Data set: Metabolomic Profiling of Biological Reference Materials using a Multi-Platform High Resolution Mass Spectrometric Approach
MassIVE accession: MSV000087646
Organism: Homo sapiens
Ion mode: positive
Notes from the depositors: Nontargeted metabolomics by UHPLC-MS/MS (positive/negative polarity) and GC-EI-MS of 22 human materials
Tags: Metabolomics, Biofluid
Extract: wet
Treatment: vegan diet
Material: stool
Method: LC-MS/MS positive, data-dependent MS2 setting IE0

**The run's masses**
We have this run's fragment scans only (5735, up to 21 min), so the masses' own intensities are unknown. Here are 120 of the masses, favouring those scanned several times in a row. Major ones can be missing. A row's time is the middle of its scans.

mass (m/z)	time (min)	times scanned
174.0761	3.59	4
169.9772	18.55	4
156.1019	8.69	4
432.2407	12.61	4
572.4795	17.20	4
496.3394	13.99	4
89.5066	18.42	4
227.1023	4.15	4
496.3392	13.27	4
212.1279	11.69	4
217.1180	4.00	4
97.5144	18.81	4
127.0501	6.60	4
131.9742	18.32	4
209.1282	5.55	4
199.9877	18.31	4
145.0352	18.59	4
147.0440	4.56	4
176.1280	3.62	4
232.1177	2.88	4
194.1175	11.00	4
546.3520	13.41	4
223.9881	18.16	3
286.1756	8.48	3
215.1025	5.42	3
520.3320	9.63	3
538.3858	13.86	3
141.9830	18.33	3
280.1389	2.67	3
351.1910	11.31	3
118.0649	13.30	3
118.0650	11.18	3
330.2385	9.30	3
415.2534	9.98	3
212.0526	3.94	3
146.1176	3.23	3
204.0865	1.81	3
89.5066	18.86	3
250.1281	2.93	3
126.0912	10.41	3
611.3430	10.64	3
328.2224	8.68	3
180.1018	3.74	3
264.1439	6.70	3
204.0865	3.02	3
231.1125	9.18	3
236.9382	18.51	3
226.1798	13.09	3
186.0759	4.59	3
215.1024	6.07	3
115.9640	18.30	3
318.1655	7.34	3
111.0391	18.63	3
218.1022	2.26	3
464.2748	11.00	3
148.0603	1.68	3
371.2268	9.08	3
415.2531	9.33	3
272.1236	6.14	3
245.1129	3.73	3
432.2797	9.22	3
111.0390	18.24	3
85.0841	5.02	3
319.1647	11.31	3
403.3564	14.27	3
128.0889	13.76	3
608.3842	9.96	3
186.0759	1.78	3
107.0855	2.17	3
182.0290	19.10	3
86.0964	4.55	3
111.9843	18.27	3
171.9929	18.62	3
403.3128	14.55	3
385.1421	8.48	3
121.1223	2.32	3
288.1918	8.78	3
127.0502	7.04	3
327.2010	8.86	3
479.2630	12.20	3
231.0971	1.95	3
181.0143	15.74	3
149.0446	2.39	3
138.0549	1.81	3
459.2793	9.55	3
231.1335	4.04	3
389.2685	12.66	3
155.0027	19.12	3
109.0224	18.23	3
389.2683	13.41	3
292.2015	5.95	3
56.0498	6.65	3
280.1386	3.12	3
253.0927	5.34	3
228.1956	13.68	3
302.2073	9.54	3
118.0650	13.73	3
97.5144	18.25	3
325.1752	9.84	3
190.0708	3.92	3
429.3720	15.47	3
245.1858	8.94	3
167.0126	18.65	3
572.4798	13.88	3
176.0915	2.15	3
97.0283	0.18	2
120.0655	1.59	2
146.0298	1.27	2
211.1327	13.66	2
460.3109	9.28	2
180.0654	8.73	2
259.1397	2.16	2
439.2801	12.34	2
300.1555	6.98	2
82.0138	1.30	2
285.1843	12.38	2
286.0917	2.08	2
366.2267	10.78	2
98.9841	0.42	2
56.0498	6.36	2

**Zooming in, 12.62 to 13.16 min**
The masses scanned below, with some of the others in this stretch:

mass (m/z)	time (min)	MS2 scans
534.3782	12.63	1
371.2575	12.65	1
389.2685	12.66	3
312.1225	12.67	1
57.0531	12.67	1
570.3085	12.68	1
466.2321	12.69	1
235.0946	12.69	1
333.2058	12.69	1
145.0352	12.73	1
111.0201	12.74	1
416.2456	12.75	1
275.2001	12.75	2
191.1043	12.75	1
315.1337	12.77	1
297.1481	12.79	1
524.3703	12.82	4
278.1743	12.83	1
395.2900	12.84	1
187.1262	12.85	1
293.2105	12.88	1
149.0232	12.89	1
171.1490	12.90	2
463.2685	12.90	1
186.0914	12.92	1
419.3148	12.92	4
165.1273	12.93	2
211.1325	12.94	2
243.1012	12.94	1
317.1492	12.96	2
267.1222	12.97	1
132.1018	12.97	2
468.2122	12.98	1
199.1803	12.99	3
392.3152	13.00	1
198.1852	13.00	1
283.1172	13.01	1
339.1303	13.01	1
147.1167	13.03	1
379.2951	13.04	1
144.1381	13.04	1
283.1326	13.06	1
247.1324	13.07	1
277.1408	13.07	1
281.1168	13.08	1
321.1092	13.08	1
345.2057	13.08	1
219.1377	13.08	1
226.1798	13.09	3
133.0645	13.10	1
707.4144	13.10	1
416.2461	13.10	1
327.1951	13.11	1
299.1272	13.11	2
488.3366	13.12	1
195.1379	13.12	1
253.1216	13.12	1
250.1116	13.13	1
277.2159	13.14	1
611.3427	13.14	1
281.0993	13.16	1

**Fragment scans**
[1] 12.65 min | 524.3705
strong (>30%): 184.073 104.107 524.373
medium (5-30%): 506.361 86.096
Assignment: lysophosphatidylcholine; LPC 18:0; C26H54NO7P; [M+H]+. The spectrum gives chain length, not branching or attachment site.
Assigned peaks:
86.096: C5H12N+
104.107: C5H14NO+
184.073: C5H15NO4P+
506.361: C26H53NO6P+
524.373: C26H55NO7P+ precursor

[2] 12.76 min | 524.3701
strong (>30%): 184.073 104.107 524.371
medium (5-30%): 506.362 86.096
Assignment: Fragments are those of a lysophosphatidylcholine. Mass fits LPC 18:0, C26H54NO7P, as [M+H]+. The spectrum gives chain length, not branching or attachment site.
Assigned peaks:
86.096: C5H12N+
104.107: C5H14NO+
184.073: C5H15NO4P+
506.362: C26H53NO6P+
524.371: C26H55NO7P+ precursor

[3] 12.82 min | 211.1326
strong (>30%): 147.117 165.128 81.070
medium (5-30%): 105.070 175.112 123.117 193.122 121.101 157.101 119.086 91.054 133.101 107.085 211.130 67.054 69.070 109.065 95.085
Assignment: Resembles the [M+H]+ spectrum of FA 12:2;O2 (m/z 229.1434); the precursor differs by -H2O. That gives C12H19O3+. Treat the relationship as a lead only.
Assigned peaks:
67.054: C5H7+
69.070: C5H9+
81.070: C6H9+
91.054: C7H7+
95.085: C7H11+
105.070: C8H9+
107.085: C8H11+
109.065: C7H9O+
119.086: C9H11+
121.101: C9H13+
123.117: C9H15+
133.101: C10H13+
147.117: C11H15+
157.101: C12H13+
165.128: C11H17O+
175.112: C12H15O+
193.122: C12H17O2+

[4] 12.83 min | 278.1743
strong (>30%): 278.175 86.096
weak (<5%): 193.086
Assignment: [M+H]+ of C16H23NO3, probably O=C(CCCCc1ccc(O)c(O)c1)N1CCCCC1.
Structure candidates for C16H23NO3 [M+H]+, most likely first:
O=C(CCCCc1ccc(O)c(O)c1)N1CCCCC1 (0.78)
none of these (0.22)
Assigned peaks:
86.096: C5H12N+ from *N1CCCCC1
193.086: C11H13O3+ from *C(=O)CCCCc1ccc(O)c(O)c1
278.175: C16H24NO3+ precursor

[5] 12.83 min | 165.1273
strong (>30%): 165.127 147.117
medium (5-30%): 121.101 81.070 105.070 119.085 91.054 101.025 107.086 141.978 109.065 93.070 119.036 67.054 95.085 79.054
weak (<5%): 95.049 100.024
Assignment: Ion formula C11H17O+; adduct and structure open.
Assigned peaks:
67.054: C5H7+
79.054: C6H7+
81.070: C6H9+
91.054: C7H7+
93.070: C7H9+
95.049: C6H7O+
95.085: C7H11+
105.070: C8H9+
107.086: C8H11+
109.065: C7H9O+
119.085: C9H11+
121.101: C9H13+
147.117: C11H15+
165.127: C11H17O+ precursor

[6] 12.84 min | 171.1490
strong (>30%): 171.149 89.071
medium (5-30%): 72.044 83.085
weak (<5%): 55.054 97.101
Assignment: Likely formula C9H18N2O ([M+H]+, ion C9H19N2O+).
Structure candidates for C9H18N2O [M+H]+, most likely first:
3-Cyclohexyl-1,1-dimethylurea, CN(C)C(=O)NC1CCCCC1 (0.28)
none of these (0.72)
Assigned peaks:
55.054: C4H7+
72.044: C3H6NO+
83.085: C6H11+
89.071: C3H9N2O+
97.101: C7H13+
171.149: C9H19N2O+ precursor

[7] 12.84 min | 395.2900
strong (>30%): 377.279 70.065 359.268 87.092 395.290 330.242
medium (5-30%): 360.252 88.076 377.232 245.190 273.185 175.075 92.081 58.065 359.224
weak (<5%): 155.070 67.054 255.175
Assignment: Likely formula C22H38N2O4 ([M+H]+, ion C22H39N2O4+).
Assigned peaks:
58.065: C3H8N+
67.054: C5H7+
70.065: C4H8N+
87.092: C4H11N2+
88.076: C4H10NO+
155.070: C8H11O3+
175.075: C11H11O2+
245.190: C17H25O+
330.242: C21H32NO2+
359.268: C22H35N2O2+
360.252: C22H34NO3+
377.279: C22H37N2O3+
395.290: C22H39N2O4+ precursor

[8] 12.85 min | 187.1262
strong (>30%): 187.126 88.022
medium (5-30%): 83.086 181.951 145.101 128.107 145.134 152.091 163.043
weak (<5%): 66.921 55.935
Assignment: [M+H]+ of C9H18N2S, probably 3-cyclohexyl-1,1-dimethylthiourea, CN(C)C(=S)NC1CCCCC1. A better scan would help confirm this.
Structure candidates for C9H18N2S [M+H]+, most likely first:
3-cyclohexyl-1,1-dimethylthiourea, CN(C)C(=S)NC1CCCCC1 (0.71)
none of these (0.29)
Assigned peaks:
83.086: C6H11+ from *C1CCCCC1
88.022: C3H6NS+
187.126: C9H19N2S+ precursor

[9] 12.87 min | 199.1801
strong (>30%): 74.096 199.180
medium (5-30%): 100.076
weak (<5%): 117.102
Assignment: Likely formula C11H22N2O ([M+H]+, ion C11H23N2O+). Likely class: Organic carbonic acids and derivatives.
Structure candidates for C11H22N2O [M+H]+, most likely first:
3-cyclohexyl-1,1-diethylurea, CCN(CC)C(=O)NC1CCCCC1 (0.20)
none of these (0.80)
Assigned peaks:
74.096: C4H12N+
100.076: C5H10NO+
117.102: C5H13N2O+
199.180: C11H23N2O+ precursor

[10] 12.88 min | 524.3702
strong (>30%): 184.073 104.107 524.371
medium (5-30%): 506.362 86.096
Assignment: LPC 18:0, C26H54NO7P, [M+H]+; lysophosphatidylcholine by its class-specific fragments.
Assigned peaks:
86.096: C5H12N+
104.107: C5H14NO+
184.073: C5H15NO4P+
506.362: C26H53NO6P+
524.371: C26H55NO7P+ precursor

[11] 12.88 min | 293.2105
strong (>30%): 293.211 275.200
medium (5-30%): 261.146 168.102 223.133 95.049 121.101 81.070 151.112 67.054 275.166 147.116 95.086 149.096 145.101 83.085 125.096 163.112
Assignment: Ion formula C18H29O3+; adduct and structure open.
Structure candidates for C18H28O3 [M+H]+, most likely first:
FA 18:4+1O, CCC=CCC1C(=O)C=CC1CCCCCCCC(=O)O (0.07)
none of these (0.93)
Assigned peaks:
67.054: C5H7+
81.070: C6H9+
83.085: C6H11+
95.049: C6H7O+
95.086: C7H11+
121.101: C9H13+
125.096: C8H13O+
145.101: C11H13+
147.116: C11H15+
149.096: C10H13O+
151.112: C10H15O+
163.112: C11H15O+
223.133: C13H19O3+
275.200: C18H27O2+
293.211: C18H29O3+ precursor

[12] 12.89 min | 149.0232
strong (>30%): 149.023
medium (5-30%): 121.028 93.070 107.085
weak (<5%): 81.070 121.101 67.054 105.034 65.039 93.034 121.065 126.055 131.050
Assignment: Ion formula C8H5O3+; adduct and structure open. Possibly formed in the source.

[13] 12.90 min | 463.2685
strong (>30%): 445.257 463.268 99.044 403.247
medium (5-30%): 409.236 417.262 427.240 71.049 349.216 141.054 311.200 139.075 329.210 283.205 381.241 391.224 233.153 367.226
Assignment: Ion formula C26H39O7+; adduct and structure open.
Assigned peaks:
71.049: C4H7O+
99.044: C5H7O2+
139.075: C8H11O2+
141.054: C7H9O3+
233.153: C15H21O2+
283.205: C20H27O+
311.200: C21H27O2+
329.210: C21H29O3+
349.216: C24H29O2+
367.226: C24H31O3+
403.247: C24H35O5+
409.236: C26H33O4+
417.262: C25H37O5+
445.257: C26H37O6+
463.268: C26H39O7+ precursor

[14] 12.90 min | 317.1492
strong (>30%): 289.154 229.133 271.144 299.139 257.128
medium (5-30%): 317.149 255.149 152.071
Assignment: Likely formula C17H20N2O4 ([M+H]+, ion C17H21N2O4+). Likely class: Tetrapyrroles and derivatives.
Structure candidates for C17H20N2O4 [M+H]+, most likely first:
CCC1=C(C)C(=O)NC1=Cc1[nH]c(C=O)c(CCC(=O)O)c1C (in silico) (0.11)
CCC1=C(C)C(=Cc2[nH]c(C=O)c(CCC(=O)O)c2C)NC1=O (in silico) (0.05)
none of these (0.84)
Assigned peaks:
152.071: C8H10NO2+
229.133: C14H17N2O+
255.149: C16H19N2O+
257.128: C15H17N2O2+
271.144: C16H19N2O2+
289.154: C16H21N2O3+
299.139: C17H19N2O3+
317.149: C17H21N2O4+ precursor

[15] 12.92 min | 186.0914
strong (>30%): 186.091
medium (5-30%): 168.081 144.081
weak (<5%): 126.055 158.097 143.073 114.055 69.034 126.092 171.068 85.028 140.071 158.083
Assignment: Likely formula C12H11NO ([M+H]+, ion C12H12NO+).
Assigned peaks:
69.034: C4H5O+
143.073: C10H9N+•
144.081: C10H10N+
158.097: C11H12N+
168.081: C12H10N+
186.091: C12H12NO+ precursor

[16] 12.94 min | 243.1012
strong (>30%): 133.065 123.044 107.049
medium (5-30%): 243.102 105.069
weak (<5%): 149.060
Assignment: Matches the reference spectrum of Equol. Formula C15H14O3, ion [M+H]+, structure Oc1ccc(C2COc3cc(O)ccc3C2)cc1. Belongs to Isoflavonoids.
Assigned peaks:
105.069: C8H9+
107.049: C7H7O+ hydroxybenzyl
123.044: C7H7O2+
133.065: C9H9O+
149.060: C9H9O2+ from *C1COc2cc(O)ccc2C1
243.102: C15H15O3+ precursor

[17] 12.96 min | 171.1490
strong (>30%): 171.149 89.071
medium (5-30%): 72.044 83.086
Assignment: Likely formula C9H18N2O ([M+H]+, ion C9H19N2O+).
Structure candidates for C9H18N2O [M+H]+, most likely first:
3-Cyclohexyl-1,1-dimethylurea, CN(C)C(=O)NC1CCCCC1 (0.28)
none of these (0.72)
Assigned peaks:
72.044: C3H6NO+
83.086: C6H11+
89.071: C3H9N2O+
171.149: C9H19N2O+ precursor

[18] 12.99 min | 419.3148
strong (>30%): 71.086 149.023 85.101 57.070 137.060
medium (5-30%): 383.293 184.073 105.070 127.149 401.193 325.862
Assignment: Ion formula C26H43O4+; adduct and structure open. Likely class: Benzene and substituted derivatives.
Assigned peaks:
57.070: C4H9+
71.086: C5H11+
85.101: C6H13+
105.070: C8H9+
127.149: C9H19+
137.060: C8H9O2+
149.023: C8H5O3+
383.293: C26H39O2+

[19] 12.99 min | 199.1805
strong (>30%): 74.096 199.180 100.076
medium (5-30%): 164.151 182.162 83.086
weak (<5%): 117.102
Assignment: Likely formula C11H22N2O ([M+H]+, ion C11H23N2O+). Likely class: Organic carbonic acids and derivatives.
Structure candidates for C11H22N2O [M+H]+, most likely first:
3-cyclohexyl-1,1-diethylurea, CCN(CC)C(=O)NC1CCCCC1 (0.20)
none of these (0.80)
Assigned peaks:
74.096: C4H12N+
83.086: C6H11+
100.076: C5H10NO+
117.102: C5H13N2O+
199.180: C11H23N2O+ precursor

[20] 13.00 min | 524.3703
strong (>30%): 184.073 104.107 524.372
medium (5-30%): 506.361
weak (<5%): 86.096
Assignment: Fragments are those of a lysophosphatidylcholine. Mass fits LPC 18:0, C26H54NO7P, as [M+H]+. The spectrum gives chain length, not branching or attachment site.
Assigned peaks:
86.096: C5H12N+
104.107: C5H14NO+
184.073: C5H15NO4P+
506.361: C26H53NO6P+
524.372: C26H55NO7P+ precursor

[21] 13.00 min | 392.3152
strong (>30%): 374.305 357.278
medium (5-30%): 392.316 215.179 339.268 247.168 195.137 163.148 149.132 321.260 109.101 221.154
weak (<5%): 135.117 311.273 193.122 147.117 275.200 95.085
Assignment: [M+H]+ of C24H41NO3; a weak lead is CC(CCC(=O)O)C1CCC2C3C(O)CC4CC(N)CCC4(C)C3CCC12C or something close to it. Likely class: Steroids and steroid derivatives.
Structure candidates for C24H41NO3 [M+H]+, most likely first:
CC(CCC(=O)O)C1CCC2C3C(O)CC4CC(N)CCC4(C)C3CCC12C (0.12)
CC(CCC(=O)O)C1CCC2C3CCC4CC(N)CCC4(C)C3CC(O)C12C (0.08)
none of these (0.80)
Assigned peaks:
95.085: C7H11+
109.101: C8H13+
135.117: C10H15+
147.117: C11H15+
149.132: C11H17+
163.148: C12H19+
193.122: C12H17O2+
195.137: C12H19O2+
215.179: C16H23+
221.154: C14H21O2+
247.168: C16H23O2+
275.200: C18H27O2+
311.273: C23H35+
339.268: C24H35O+
357.278: C24H37O2+
374.305: C24H40NO2+
392.316: C24H42NO3+ precursor

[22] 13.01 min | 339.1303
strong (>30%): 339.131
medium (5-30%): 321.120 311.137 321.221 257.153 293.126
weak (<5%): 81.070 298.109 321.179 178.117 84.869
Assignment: Appears at about the same time as scan 14, and together they fit one molecule, C17H20N2O4, as [M+H]+ there and [M+Na]+ here. The ion is then C17H20N2NaO4+.
Assigned peaks:
81.070: C6H9+
293.126: C16H18N2NaO2+
311.137: C16H20N2NaO3+
321.120: C17H18N2NaO3+
339.131: C17H20N2NaO4+ precursor

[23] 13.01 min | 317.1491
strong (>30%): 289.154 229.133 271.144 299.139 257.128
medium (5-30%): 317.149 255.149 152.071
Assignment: Likely formula C17H20N2O4 ([M+H]+, ion C17H21N2O4+). Likely class: Tetrapyrroles and derivatives.
Structure candidates for C17H20N2O4 [M+H]+, most likely first:
CCC1=C(C)C(=O)NC1=Cc1[nH]c(C=O)c(CCC(=O)O)c1C (in silico) (0.11)
CCC1=C(C)C(=Cc2[nH]c(C=O)c(CCC(=O)O)c2C)NC1=O (in silico) (0.05)
none of these (0.84)
Assigned peaks:
152.071: C8H10NO2+
229.133: C14H17N2O+
255.149: C16H19N2O+
257.128: C15H17N2O2+
271.144: C16H19N2O2+
289.154: C16H21N2O3+
299.139: C17H19N2O3+
317.149: C17H21N2O4+ precursor

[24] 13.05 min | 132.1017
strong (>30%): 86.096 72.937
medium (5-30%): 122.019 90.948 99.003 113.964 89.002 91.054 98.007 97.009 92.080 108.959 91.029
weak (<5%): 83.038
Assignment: [M+H]+ of C6H13NO2; a weak lead is Leucine, CC(C)CC(N)C(=O)O or something close to it. Much of the strong signal is not assigned to this ion.

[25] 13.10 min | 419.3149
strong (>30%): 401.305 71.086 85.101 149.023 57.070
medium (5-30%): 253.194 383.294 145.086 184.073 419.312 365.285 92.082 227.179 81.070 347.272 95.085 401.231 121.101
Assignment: Ion formula C26H43O4+; adduct and structure open.
Assigned peaks:
57.070: C4H9+
71.086: C5H11+
81.070: C6H9+
85.101: C6H13+
95.085: C7H11+
121.101: C9H13+
145.086: C7H13O3+
149.023: C8H5O3+
227.179: C17H23+
365.285: C26H37O+
383.294: C26H39O2+
401.305: C26H41O3+
419.312: C26H43O4+ precursor

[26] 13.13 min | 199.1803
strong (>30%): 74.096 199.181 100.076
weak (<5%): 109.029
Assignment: Likely formula C11H22N2O ([M+H]+, ion C11H23N2O+).
Structure candidates for C11H22N2O [M+H]+, most likely first:
3-cyclohexyl-1,1-diethylurea, CCN(CC)C(=O)NC1CCCCC1 (0.20)
none of these (0.80)
Assigned peaks:
74.096: C4H12N+
100.076: C5H10NO+
199.181: C11H23N2O+ precursor

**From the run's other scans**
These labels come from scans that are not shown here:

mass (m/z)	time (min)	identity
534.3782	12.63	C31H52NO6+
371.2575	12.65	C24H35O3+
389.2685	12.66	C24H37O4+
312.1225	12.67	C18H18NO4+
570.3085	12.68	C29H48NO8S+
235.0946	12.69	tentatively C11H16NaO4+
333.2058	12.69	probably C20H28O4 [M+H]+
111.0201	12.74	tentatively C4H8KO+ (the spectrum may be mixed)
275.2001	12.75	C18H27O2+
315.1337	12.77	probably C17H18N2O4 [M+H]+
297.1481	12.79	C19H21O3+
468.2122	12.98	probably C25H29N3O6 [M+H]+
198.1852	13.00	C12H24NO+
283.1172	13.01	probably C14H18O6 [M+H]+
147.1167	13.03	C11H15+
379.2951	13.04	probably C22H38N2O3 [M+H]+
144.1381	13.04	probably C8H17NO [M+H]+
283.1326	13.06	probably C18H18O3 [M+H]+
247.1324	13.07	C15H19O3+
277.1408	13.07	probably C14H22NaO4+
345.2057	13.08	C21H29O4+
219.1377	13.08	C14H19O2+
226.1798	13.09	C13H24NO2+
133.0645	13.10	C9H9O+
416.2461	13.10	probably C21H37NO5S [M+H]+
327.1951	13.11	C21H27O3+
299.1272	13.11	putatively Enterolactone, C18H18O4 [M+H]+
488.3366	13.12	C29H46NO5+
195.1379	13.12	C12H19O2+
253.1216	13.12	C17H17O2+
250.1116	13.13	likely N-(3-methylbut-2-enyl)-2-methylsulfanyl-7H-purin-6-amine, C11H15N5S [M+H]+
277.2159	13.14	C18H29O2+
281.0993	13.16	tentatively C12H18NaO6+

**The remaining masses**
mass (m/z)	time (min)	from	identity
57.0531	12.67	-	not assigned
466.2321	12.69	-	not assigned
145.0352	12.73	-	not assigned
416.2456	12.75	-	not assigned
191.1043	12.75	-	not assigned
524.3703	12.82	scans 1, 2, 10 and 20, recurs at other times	LPC 18:0, C26H54NO7P [M+H]+ (perhaps background, or a peak's tail)
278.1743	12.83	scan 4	likely O=C(CCCCc1ccc(O)c(O)c1)N1CCCCC1, C16H23NO3 [M+H]+
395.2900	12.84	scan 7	probably C22H38N2O4 [M+H]+
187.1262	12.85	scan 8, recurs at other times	likely 3-cyclohexyl-1,1-dimethylthiourea, C9H18N2S [M+H]+ (perhaps background, or a peak's tail)
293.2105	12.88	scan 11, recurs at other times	C18H29O3+ (perhaps background, or a peak's tail)
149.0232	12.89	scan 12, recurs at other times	probably C8H5O3+ (perhaps background, or a peak's tail)
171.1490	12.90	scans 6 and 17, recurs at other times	probably C9H18N2O [M+H]+ (perhaps background, or a peak's tail)
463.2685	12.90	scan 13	C26H39O7+
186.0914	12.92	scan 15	probably C12H11NO [M+H]+
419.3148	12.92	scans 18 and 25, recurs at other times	C26H43O4+ (perhaps background, or a peak's tail)
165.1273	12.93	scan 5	C11H17O+
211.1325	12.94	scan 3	C12H19O3+
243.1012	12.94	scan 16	putatively Equol, C15H14O3 [M+H]+
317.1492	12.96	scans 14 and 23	probably C17H20N2O4 [M+H]+
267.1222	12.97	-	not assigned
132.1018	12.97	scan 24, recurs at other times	tentatively Leucine or an isomer, C6H13NO2 [M+H]+ (the spectrum may be mixed) (perhaps background, or a peak's tail)
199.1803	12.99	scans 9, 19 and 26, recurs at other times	probably C11H22N2O [M+H]+ (perhaps background, or a peak's tail)
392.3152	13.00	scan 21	tentatively CC(CCC(=O)O)C1CCC2C3C(O)CC4CC(N)CCC4(C)C3CCC12C or an isomer, C24H41NO3 [M+H]+
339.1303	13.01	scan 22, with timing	probably [M+Na]+ of the molecule that gives 317.1492 (C17H20N2O4)
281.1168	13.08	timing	probably [M+H-H2O]+ of the molecule that gives 299.1272 (putatively Enterolactone)
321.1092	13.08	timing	probably [M+Na]+ of the molecule that gives 299.1272 (putatively Enterolactone)
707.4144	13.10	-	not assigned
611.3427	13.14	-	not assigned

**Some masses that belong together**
- At 12.96 min, 2 masses probably come from one molecule, C17H20N2O4: 317.1492 [M+H]+ and 339.1303 [M+Na]+.
- At 13.11 min, 3 masses probably come from one molecule, putatively Enterolactone (C18H18O4): 299.1272 [M+H]+, 321.1092 [M+Na]+ and 281.1168 [M+H-H2O]+.